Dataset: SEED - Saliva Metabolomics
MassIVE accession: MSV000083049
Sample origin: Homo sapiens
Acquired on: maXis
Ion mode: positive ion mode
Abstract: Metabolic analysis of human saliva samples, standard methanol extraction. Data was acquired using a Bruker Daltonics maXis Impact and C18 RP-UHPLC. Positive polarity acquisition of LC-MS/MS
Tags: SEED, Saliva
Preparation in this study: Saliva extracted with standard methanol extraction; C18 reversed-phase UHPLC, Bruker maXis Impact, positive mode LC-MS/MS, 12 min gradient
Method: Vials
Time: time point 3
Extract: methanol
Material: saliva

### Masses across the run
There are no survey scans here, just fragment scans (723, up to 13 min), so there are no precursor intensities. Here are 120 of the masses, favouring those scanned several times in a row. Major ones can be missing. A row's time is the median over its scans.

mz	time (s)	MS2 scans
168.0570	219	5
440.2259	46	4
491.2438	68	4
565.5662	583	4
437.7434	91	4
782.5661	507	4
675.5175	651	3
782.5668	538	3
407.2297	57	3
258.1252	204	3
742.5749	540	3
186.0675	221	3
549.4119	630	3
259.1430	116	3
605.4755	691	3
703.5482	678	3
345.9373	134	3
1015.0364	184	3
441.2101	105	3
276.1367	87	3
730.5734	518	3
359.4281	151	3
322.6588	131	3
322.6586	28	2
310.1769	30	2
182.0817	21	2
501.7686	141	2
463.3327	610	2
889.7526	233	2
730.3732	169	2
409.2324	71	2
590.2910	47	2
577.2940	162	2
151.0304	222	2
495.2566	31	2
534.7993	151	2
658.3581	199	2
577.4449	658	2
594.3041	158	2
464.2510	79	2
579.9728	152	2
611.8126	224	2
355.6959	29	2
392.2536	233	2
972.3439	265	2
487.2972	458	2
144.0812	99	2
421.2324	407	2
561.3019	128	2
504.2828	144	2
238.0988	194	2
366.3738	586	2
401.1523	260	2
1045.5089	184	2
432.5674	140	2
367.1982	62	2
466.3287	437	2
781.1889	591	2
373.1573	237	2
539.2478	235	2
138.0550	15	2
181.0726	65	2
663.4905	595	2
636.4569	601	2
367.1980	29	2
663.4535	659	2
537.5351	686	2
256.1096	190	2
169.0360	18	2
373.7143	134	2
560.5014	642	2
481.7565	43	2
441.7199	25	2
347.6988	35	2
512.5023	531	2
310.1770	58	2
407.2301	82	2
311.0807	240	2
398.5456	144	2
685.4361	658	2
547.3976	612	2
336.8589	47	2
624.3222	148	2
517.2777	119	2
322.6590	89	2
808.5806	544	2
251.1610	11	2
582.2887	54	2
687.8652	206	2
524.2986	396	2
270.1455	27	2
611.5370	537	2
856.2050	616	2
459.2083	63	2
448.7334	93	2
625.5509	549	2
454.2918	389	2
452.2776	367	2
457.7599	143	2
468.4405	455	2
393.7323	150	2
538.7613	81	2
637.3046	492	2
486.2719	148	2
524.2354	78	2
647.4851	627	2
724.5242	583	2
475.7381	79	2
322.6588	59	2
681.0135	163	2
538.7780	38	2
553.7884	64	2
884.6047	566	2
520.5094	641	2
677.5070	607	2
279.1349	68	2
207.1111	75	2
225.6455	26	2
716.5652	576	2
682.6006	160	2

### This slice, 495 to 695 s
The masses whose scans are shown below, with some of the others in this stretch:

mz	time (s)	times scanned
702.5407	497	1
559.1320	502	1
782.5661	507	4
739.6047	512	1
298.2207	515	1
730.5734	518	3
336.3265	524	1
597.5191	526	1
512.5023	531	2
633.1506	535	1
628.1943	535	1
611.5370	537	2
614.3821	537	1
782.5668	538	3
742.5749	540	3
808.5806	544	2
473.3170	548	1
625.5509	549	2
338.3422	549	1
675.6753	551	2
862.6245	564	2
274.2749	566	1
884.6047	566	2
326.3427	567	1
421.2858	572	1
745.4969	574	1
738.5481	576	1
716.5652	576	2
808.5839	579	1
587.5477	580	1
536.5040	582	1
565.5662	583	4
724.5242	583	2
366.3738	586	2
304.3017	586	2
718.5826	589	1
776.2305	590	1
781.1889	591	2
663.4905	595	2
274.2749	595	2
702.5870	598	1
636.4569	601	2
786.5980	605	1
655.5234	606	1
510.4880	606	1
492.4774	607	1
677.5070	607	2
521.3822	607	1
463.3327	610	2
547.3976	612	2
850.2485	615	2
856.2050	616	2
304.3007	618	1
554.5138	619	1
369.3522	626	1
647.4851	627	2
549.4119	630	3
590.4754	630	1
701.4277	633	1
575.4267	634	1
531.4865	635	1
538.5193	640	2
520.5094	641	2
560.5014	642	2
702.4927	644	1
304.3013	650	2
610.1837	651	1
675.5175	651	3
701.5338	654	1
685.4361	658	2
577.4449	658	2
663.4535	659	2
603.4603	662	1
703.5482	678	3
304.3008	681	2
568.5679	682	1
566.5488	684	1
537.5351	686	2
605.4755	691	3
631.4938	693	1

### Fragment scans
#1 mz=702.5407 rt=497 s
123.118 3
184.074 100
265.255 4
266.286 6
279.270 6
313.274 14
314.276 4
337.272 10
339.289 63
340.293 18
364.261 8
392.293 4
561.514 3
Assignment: Composition C39H77NO7P+; not identified further. Confidence 1.00.
Peak assignments: 339.289: C21H39O3+; 337.272: C21H37O3+; 313.274: C19H37O3+; 279.270: C19H35O+; 266.286: C18H36N+; 184.074: C5H15NO4P+

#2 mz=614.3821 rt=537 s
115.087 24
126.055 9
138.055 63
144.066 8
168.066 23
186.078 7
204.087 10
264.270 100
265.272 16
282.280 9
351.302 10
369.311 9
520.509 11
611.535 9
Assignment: By mass alone: 144.066 C6H10NO3+, 115.087 C5H11N2O+.

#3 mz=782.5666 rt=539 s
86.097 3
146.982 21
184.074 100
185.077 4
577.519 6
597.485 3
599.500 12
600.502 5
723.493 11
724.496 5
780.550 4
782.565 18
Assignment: Composition C42H82NNaO8P+; not identified further. Confidence 0.97.
Peak assignments: 782.565: C42H82NNaO8P+ precursor; 723.493: C39H73NaO8P+ (C3H9N lost); 146.982: C2H5NaO4P+

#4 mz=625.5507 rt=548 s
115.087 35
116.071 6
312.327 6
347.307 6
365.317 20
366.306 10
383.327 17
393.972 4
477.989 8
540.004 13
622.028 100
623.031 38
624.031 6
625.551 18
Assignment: Composition C37H73N2O5+; not identified further. Some main peaks are unassigned, so the spectrum may be mixed.

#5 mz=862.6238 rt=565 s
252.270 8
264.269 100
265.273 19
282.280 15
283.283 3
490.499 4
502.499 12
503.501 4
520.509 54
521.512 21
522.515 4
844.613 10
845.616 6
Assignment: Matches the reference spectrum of Hex2Cer 18:1;O2/16:0: C46H87NO13, ion [M+H]+. Double-bond positions are not determined.
Peak assignments: 844.613: C46H86NO12+ (H2O lost); 520.509: C34H66NO2+; 502.499: C34H64NO+; 490.499: C33H64NO+; 282.280: C18H36NO+; 264.269: C18H34N+; 252.270: C17H34N+

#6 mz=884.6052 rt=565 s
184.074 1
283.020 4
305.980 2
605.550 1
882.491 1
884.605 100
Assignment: Elutes with scan 5, and together they fit one molecule, C46H87NO13, as [M+H]+ there and [M+Na]+ here. From this scan alone: Ion C48H87NO11P+, likely [M+H]+ of C48H86NO11P; structure open. This scan alone may not settle the call. Confidence 0.72.
Peak assignments: 884.605: C48H87NO11P+ precursor; 605.550: C39H73O4+; 283.020: C8H12O9P+

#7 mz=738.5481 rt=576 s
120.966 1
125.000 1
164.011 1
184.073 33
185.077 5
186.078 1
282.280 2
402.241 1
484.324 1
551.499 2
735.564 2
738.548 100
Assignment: Probably PC O-34:5, C42H76NO7P, as [M+H]+. This scan alone may not settle the call. Confidence 0.79.
Peak assignments: 738.548: C42H77NO7P+ precursor; 282.280: C18H36NO+; 184.073: C5H15NO4P+

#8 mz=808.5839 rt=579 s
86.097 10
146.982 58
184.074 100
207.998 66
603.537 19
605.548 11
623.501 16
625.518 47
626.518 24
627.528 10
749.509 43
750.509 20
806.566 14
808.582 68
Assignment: Tentative composition C44H84NNaO8P+. Confidence 0.66.
Peak assignments: 808.582: C44H84NNaO8P+ precursor; 750.509: C40H74NNaO8P+ (C4H10 lost); 749.509: C41H75NaO8P+ (C3H9N lost); 207.998: C3H8NNaO6P+; 146.982: C2H5NaO4P+; 86.097: C5H12N+

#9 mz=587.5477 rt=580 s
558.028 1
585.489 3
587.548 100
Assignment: Composition C36H72N2NaO2+; not identified further. This ion alone may not settle the call.

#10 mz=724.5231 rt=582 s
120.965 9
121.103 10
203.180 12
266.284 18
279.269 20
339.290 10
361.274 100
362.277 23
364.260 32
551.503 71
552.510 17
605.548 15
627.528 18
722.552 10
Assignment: Tentative composition C41H75NO7P+. Confidence 0.76.
Peak assignments: 552.510: C38H66NO+; 551.503: C35H67O4+; 364.260: C18H39NO4P+; 361.274: C23H37O3+; 339.290: C21H39O3+; 279.269: C19H35O+; 266.284: C18H36N+; 203.180: C15H23+

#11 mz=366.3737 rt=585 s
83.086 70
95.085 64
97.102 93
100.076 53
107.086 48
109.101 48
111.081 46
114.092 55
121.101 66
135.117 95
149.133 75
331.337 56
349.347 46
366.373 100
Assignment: Tentatively the lipid FA 24:1 amide (C24H47NO, [M+H]+). Confidence 0.54.
Peak assignments: 366.373: C24H48NO+ precursor; 349.347: C24H45O+ (NH3 lost); 331.337: C24H43+ (H2O + NH3 lost); 149.133: C11H17+; 135.117: C10H15+; 121.101: C9H13+; 114.092: C6H12NO+; 111.081: C7H11O+; 109.101: C8H13+; 107.086: C8H11+; 100.076: C5H10NO+; 97.102: C7H13+; 95.085: C7H11+; 83.086: C6H11+

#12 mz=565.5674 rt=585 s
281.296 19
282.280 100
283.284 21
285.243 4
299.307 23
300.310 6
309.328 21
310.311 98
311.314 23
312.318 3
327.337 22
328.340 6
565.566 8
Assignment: [M+H]+ of C36H72N2O2; probably N-[2-(hexadecanoylamino)ethyl]octadecanamide, CCCCCCCCCCCCCCCCCC(=O)NCCNC(=O)CCCCCCCCCCCCCCC or a near isomer. Confidence 0.73.
Peak assignments: 565.566: C36H73N2O2+ precursor; 327.337: C20H43N2O+; 310.311: C20H40NO+; 309.328: C20H41N2+; 299.307: C18H39N2O+; 282.280: C18H36NO+; 281.296: C18H37N2+

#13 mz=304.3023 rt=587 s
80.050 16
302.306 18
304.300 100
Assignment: Tentative composition C21H38N+.

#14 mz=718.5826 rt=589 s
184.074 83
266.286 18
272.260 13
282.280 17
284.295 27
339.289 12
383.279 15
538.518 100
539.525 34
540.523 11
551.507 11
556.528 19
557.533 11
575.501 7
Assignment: Precursor loses C6H10O5 to 556.528, C6H12O6 to 538.518.

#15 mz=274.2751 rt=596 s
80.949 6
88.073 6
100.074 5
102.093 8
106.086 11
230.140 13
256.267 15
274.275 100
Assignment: Composition C16H36NO2+; not identified further.

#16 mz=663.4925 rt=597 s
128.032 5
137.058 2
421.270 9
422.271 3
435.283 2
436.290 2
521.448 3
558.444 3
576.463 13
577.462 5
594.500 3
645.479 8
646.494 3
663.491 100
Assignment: [M+Na]+ of C36H68N2O7; a weak lead is Topostin D (D640), CCCCCCCCCCCCCC(CC(=O)NCC(=O)NC(CO)C(=O)O)OC(=O)CCCCCCCCCCCC(C)C or something close to it. Confidence 0.52.
Peak assignments: 663.491: C36H68N2NaO7+ precursor; 645.479: C36H66N2NaO6+ (H2O lost); 577.462: C34H61N2O5+; 435.283: C22H40N2NaO5+; 421.270: C21H38N2NaO5+; 137.058: C6H10NaO2+; 128.032: C3H7NNaO3+

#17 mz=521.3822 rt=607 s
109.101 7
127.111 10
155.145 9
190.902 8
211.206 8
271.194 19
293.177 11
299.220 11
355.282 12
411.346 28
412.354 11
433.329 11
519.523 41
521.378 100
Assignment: Composition C29H54NaO6+; not identified further.

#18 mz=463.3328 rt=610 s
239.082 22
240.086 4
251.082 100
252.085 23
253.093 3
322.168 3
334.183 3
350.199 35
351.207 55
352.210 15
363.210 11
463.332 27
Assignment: [M+H]+ of C30H42N2O2; a weak lead is 1,4-bis(octylamino)anthracene-9,10-dione, CCCCCCCCNc1ccc(NCCCCCCCC)c2c1C(=O)c1ccccc1C2=O or something close to it. Confidence 0.52. Likely class: Anthracenes.
Peak assignments: 463.332: C30H43N2O2+ precursor; 363.210: C23H27N2O2+; 351.207: C22H27N2O2+; 251.082: C15H11N2O2+; 239.082: C14H11N2O2+
Possible structures for C30H42N2O2 [M+H]+ (probability): 1,4-bis(octylamino)anthracene-9,10-dione, CCCCCCCCNc1ccc(NCCCCCCCC)c2c1C(=O)c1ccccc1C2=O 26%; 1,4-bis(2-ethylhexylamino)anthracene-9,10-dione, CCCCC(CC)CNc1ccc(NCC(CC)CCCC)c2c1C(=O)c1ccccc1C2=O 26%; other 48%

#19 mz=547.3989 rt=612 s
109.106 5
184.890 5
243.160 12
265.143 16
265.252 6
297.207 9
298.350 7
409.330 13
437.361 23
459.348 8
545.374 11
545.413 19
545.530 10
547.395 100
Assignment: Tentative composition C31H56NaO6+.
Peak assignments: 547.395: C31H56NaO6+ precursor; 297.207: C17H29O4+; 243.160: C13H23O4+

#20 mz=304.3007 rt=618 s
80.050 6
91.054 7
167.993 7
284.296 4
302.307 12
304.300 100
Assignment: Tentative composition C21H38N+. This scan alone may not settle the call.

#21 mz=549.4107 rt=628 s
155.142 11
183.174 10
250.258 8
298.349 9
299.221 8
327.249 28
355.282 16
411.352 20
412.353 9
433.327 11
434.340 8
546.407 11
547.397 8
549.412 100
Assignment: Ion C31H58NaO6+, likely [M+Na]+ of C31H58O6; structure open. Confidence 0.91. Likely class: Glycerolipids. This scan alone may not settle the call.
Peak assignments: 549.412: C31H58NaO6+ precursor; 433.327: C25H46NaO4+; 327.249: C17H36NaO4+; 183.174: C12H23O+

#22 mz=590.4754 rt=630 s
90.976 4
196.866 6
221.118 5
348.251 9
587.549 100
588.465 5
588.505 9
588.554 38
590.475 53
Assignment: Tentative composition C34H65NNaO5+. Some main peaks are unassigned, so the spectrum may be mixed.

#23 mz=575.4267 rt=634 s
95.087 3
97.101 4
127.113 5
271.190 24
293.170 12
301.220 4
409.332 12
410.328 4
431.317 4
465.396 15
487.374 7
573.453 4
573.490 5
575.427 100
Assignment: Ion C33H60NaO6+, likely [M+Na]+ of C33H60O6; structure open. This scan alone may not settle the call. Confidence 0.89.
Peak assignments: 575.427: C33H60NaO6+ precursor; 431.317: C25H44NaO4+; 293.170: C15H26NaO4+; 127.113: C8H15O+; 97.101: C7H13+; 95.087: C7H11+

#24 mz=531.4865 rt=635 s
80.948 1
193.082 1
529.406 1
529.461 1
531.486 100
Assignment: Composition C32H64N2NaO2+; not identified further. This ion alone may not settle the call.

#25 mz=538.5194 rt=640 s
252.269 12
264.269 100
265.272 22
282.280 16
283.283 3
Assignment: Fragments are those of a ceramide. Mass fits Cer 18:1;O2/16:0, C34H67NO3, as [M+H]+.
Peak assignments: 282.280: C18H36NO+; 264.269: C18H34N+; 252.269: C17H34N+

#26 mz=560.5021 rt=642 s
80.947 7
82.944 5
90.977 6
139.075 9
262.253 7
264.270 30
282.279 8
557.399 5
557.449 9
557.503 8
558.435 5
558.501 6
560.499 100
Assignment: Comes out with scan 25, and the two masses fit one molecule, C34H67NO3, as [M+H]+ there and [M+Na]+ here. Tentatively the lipid Cer 34:1;O2 (C34H67NO3, [M+Na]+). Confidence 0.56.
Peak assignments: 560.499: C34H67NNaO3+ precursor; 282.279: C18H36NO+; 264.270: C18H34N+

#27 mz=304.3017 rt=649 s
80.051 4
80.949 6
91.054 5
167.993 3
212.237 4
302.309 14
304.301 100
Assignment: Composition C21H38N+; not identified further. This scan alone may not settle the call.

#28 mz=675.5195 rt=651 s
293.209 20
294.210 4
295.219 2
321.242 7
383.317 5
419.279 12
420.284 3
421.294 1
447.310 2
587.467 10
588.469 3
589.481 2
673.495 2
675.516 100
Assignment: Tentative composition C39H72NaO7+.
Peak assignments: 675.516: C39H72NaO7+ precursor; 447.310: C25H44NaO5+; 419.279: C23H40NaO5+

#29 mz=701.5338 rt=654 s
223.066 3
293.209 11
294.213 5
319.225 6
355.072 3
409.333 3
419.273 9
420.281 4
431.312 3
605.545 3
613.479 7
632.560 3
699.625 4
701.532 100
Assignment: Tentative composition C41H74NaO7+.
Peak assignments: 701.532: C41H74NaO7+ precursor; 419.273: C23H40NaO5+

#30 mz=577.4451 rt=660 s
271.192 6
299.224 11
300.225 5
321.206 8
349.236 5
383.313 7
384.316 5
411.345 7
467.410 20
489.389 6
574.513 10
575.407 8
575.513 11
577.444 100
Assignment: Tentative composition C33H62NaO6+. Confidence 0.56.
Peak assignments: 577.444: C33H62NaO6+ precursor; 489.389: C29H54NaO4+ (C4H8O2 lost); 349.236: C19H34NaO4+; 321.206: C17H30NaO4+; 299.224: C17H31O4+; 271.192: C15H27O4+

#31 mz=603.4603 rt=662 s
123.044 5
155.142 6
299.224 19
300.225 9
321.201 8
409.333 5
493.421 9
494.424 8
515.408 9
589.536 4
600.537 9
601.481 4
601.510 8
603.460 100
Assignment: Tentative composition C35H64NaO6+.
Peak assignments: 603.460: C35H64NaO6+ precursor; 321.201: C17H30NaO4+; 299.224: C17H31O4+; 155.142: C10H19O+; 123.044: C7H7O2+

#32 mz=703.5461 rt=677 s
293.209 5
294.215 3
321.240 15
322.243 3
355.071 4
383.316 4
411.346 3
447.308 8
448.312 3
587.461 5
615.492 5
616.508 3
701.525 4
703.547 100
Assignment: Tentative composition C41H76NaO7+.
Peak assignments: 703.547: C41H76NaO7+ precursor; 615.492: C37H68NaO5+ (C4H8O2 lost); 587.461: C35H64NaO5+; 447.308: C25H44NaO5+

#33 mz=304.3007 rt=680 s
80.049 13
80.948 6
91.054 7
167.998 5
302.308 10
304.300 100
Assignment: Composition C21H38N+; not identified further.

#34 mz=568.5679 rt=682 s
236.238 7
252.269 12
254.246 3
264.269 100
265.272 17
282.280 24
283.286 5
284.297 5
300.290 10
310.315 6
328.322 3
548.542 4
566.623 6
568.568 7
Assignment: Tentative composition C36H74NO3+. This scan alone may not settle the call. Confidence 0.89.
Peak assignments: 568.568: C36H74NO3+ precursor; 300.290: C18H38NO2+; 284.297: C18H38NO+; 282.280: C18H36NO+; 264.269: C18H34N+; 252.269: C17H34N+; 236.238: C16H30N+

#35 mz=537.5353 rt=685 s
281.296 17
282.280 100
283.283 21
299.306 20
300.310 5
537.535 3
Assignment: [M+H]+ of C34H68N2O2; a weak lead is N-[2-(hexadecanoylamino)ethyl]hexadecanamide, CCCCCCCCCCCCCCCC(=O)NCCNC(=O)CCCCCCCCCCCCCCC or something close to it. Confidence 0.68.
Peak assignments: 537.535: C34H69N2O2+ precursor; 299.306: C18H39N2O+; 282.280: C18H36NO+; 281.296: C18H37N2+

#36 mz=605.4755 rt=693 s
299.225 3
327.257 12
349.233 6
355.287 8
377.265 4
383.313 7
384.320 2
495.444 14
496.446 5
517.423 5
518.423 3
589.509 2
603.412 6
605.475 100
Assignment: Tentative composition C35H66NaO6+.
Peak assignments: 605.475: C35H66NaO6+ precursor; 495.444: C31H59O4+; 377.265: C21H38NaO4+; 355.287: C21H39O4+; 349.233: C19H34NaO4+

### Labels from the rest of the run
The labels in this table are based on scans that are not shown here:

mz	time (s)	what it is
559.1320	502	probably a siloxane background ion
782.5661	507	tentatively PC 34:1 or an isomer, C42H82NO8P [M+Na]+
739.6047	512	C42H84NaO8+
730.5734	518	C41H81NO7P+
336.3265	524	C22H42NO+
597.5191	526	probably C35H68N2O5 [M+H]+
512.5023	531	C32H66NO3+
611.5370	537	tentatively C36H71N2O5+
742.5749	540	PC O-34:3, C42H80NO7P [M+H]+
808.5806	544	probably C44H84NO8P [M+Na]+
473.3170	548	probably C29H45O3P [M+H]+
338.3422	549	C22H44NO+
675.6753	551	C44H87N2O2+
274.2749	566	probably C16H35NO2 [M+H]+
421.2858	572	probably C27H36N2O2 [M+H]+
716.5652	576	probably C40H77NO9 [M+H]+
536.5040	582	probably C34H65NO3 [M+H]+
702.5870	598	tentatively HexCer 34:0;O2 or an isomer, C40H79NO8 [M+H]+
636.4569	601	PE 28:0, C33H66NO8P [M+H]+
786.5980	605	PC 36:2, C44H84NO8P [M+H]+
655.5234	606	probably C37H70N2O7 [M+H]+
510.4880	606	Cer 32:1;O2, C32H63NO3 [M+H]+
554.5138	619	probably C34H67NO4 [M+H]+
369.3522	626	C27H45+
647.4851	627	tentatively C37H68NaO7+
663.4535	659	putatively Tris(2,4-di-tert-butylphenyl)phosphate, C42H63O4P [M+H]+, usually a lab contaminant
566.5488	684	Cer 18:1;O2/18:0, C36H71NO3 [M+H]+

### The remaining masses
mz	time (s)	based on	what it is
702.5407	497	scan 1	C39H77NO7P+
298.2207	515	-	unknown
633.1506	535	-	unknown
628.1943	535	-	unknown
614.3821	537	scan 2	unknown
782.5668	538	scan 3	C42H82NNaO8P+
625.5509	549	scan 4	probably C37H73N2O5+ (the spectrum may be mixed)
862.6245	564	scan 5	putatively Hex2Cer 18:1;O2/16:0, C46H87NO13 [M+H]+
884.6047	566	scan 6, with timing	probably C48H86NO11P [M+H]+, though it may just be [M+Na]+ of the molecule that gives 862.6245 (putatively Hex2Cer 18:1;O2/16:0)
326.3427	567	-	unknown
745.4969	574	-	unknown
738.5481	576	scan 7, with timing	likely PC O-34:5, C42H76NO7P [M+H]+, though it may just be [M+Na]+ of the molecule that gives 716.5652 (C40H77NO9)
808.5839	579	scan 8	tentatively C44H84NNaO8P+
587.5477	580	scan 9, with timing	probably [M+Na]+ of the molecule that gives 565.5662 (likely N-[2-(hexadecanoylamino)ethyl]octadecanamide or an isomer), usually a lab contaminant
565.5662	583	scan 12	likely N-[2-(hexadecanoylamino)ethyl]octadecanamide or an isomer, C36H72N2O2 [M+H]+, usually a lab contaminant
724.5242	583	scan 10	tentatively C41H75NO7P+
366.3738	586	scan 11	tentatively FA 24:1 amide, C24H47NO [M+H]+, usually a lab contaminant
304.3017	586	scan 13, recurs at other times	tentatively C21H38N+ (perhaps background, or a peak's tail)
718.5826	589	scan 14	unknown
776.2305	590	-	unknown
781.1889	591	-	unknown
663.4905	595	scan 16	tentatively Topostin D (D640) or an isomer, C36H68N2O7 [M+Na]+
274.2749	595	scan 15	probably C16H36NO2+
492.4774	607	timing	probably [M+H-H2O]+ of the molecule that gives 510.4880 (Cer 32:1;O2)
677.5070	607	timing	probably [M+Na]+ of the molecule that gives 655.5234 (C37H70N2O7)
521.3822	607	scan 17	probably C29H54NaO6+
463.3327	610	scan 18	tentatively 1,4-bis(octylamino)anthracene-9,10-dione or an isomer, C30H42N2O2 [M+H]+, usually a lab contaminant
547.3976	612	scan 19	tentatively C31H56NaO6+
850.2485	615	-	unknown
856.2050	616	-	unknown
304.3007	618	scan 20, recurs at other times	tentatively C21H38N+ (perhaps background, or a peak's tail)
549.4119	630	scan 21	probably C31H58O6 [M+Na]+
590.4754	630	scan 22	tentatively C34H65NNaO5+ (the spectrum may be mixed)
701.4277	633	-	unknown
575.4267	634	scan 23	probably C33H60O6 [M+Na]+
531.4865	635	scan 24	probably C32H64N2NaO2+
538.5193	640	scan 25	Cer 18:1;O2/16:0, C34H67NO3 [M+H]+
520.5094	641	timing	probably [M+H-H2O]+ of the molecule that gives 538.5193 (Cer 18:1;O2/16:0)
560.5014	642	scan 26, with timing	probably [M+Na]+ of the molecule that gives 538.5193 (Cer 18:1;O2/16:0)
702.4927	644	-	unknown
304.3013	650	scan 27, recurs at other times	probably C21H38N+ (perhaps background, or a peak's tail)
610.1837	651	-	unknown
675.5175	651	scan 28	tentatively C39H72NaO7+
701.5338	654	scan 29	tentatively C41H74NaO7+
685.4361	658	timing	probably [M+Na]+ of the molecule that gives 663.4535 (putatively Tris(2,4-di-tert-butylphenyl)phosphate), usually a lab contaminant
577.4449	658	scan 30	tentatively C33H62NaO6+
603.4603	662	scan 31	tentatively C35H64NaO6+
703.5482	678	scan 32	tentatively C41H76NaO7+
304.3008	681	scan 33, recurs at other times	probably C21H38N+ (perhaps background, or a peak's tail)
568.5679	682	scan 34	tentatively C36H74NO3+
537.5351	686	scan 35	tentatively N-[2-(hexadecanoylamino)ethyl]hexadecanamide or an isomer, C34H68N2O2 [M+H]+, usually a lab contaminant
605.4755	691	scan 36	tentatively C35H66NaO6+
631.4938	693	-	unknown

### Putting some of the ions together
- At 583 s, 2 masses probably come from one molecule, likely N-[2-(hexadecanoylamino)ethyl]octadecanamide or an isomer (C36H72N2O2), usually a lab contaminant: 565.5662 [M+H]+ and 587.5477 [M+Na]+.
- At 606 s, 2 masses probably come from one molecule, C37H70N2O7: 655.5234 [M+H]+ and 677.5070 [M+Na]+.
- At 606 s, 2 masses probably come from one molecule, Cer 32:1;O2 (C32H63NO3): 510.4880 [M+H]+ and 492.4774 [M+H-H2O]+.
- At 640 s, 3 masses probably come from one molecule, Cer 18:1;O2/16:0 (C34H67NO3): 538.5193 [M+H]+, 560.5014 [M+Na]+ and 520.5094 [M+H-H2O]+.
- At 659 s, 2 masses probably come from one molecule, putatively Tris(2,4-di-tert-butylphenyl)phosphate (C42H63O4P), usually a lab contaminant: 663.4535 [M+H]+ and 685.4361 [M+Na]+.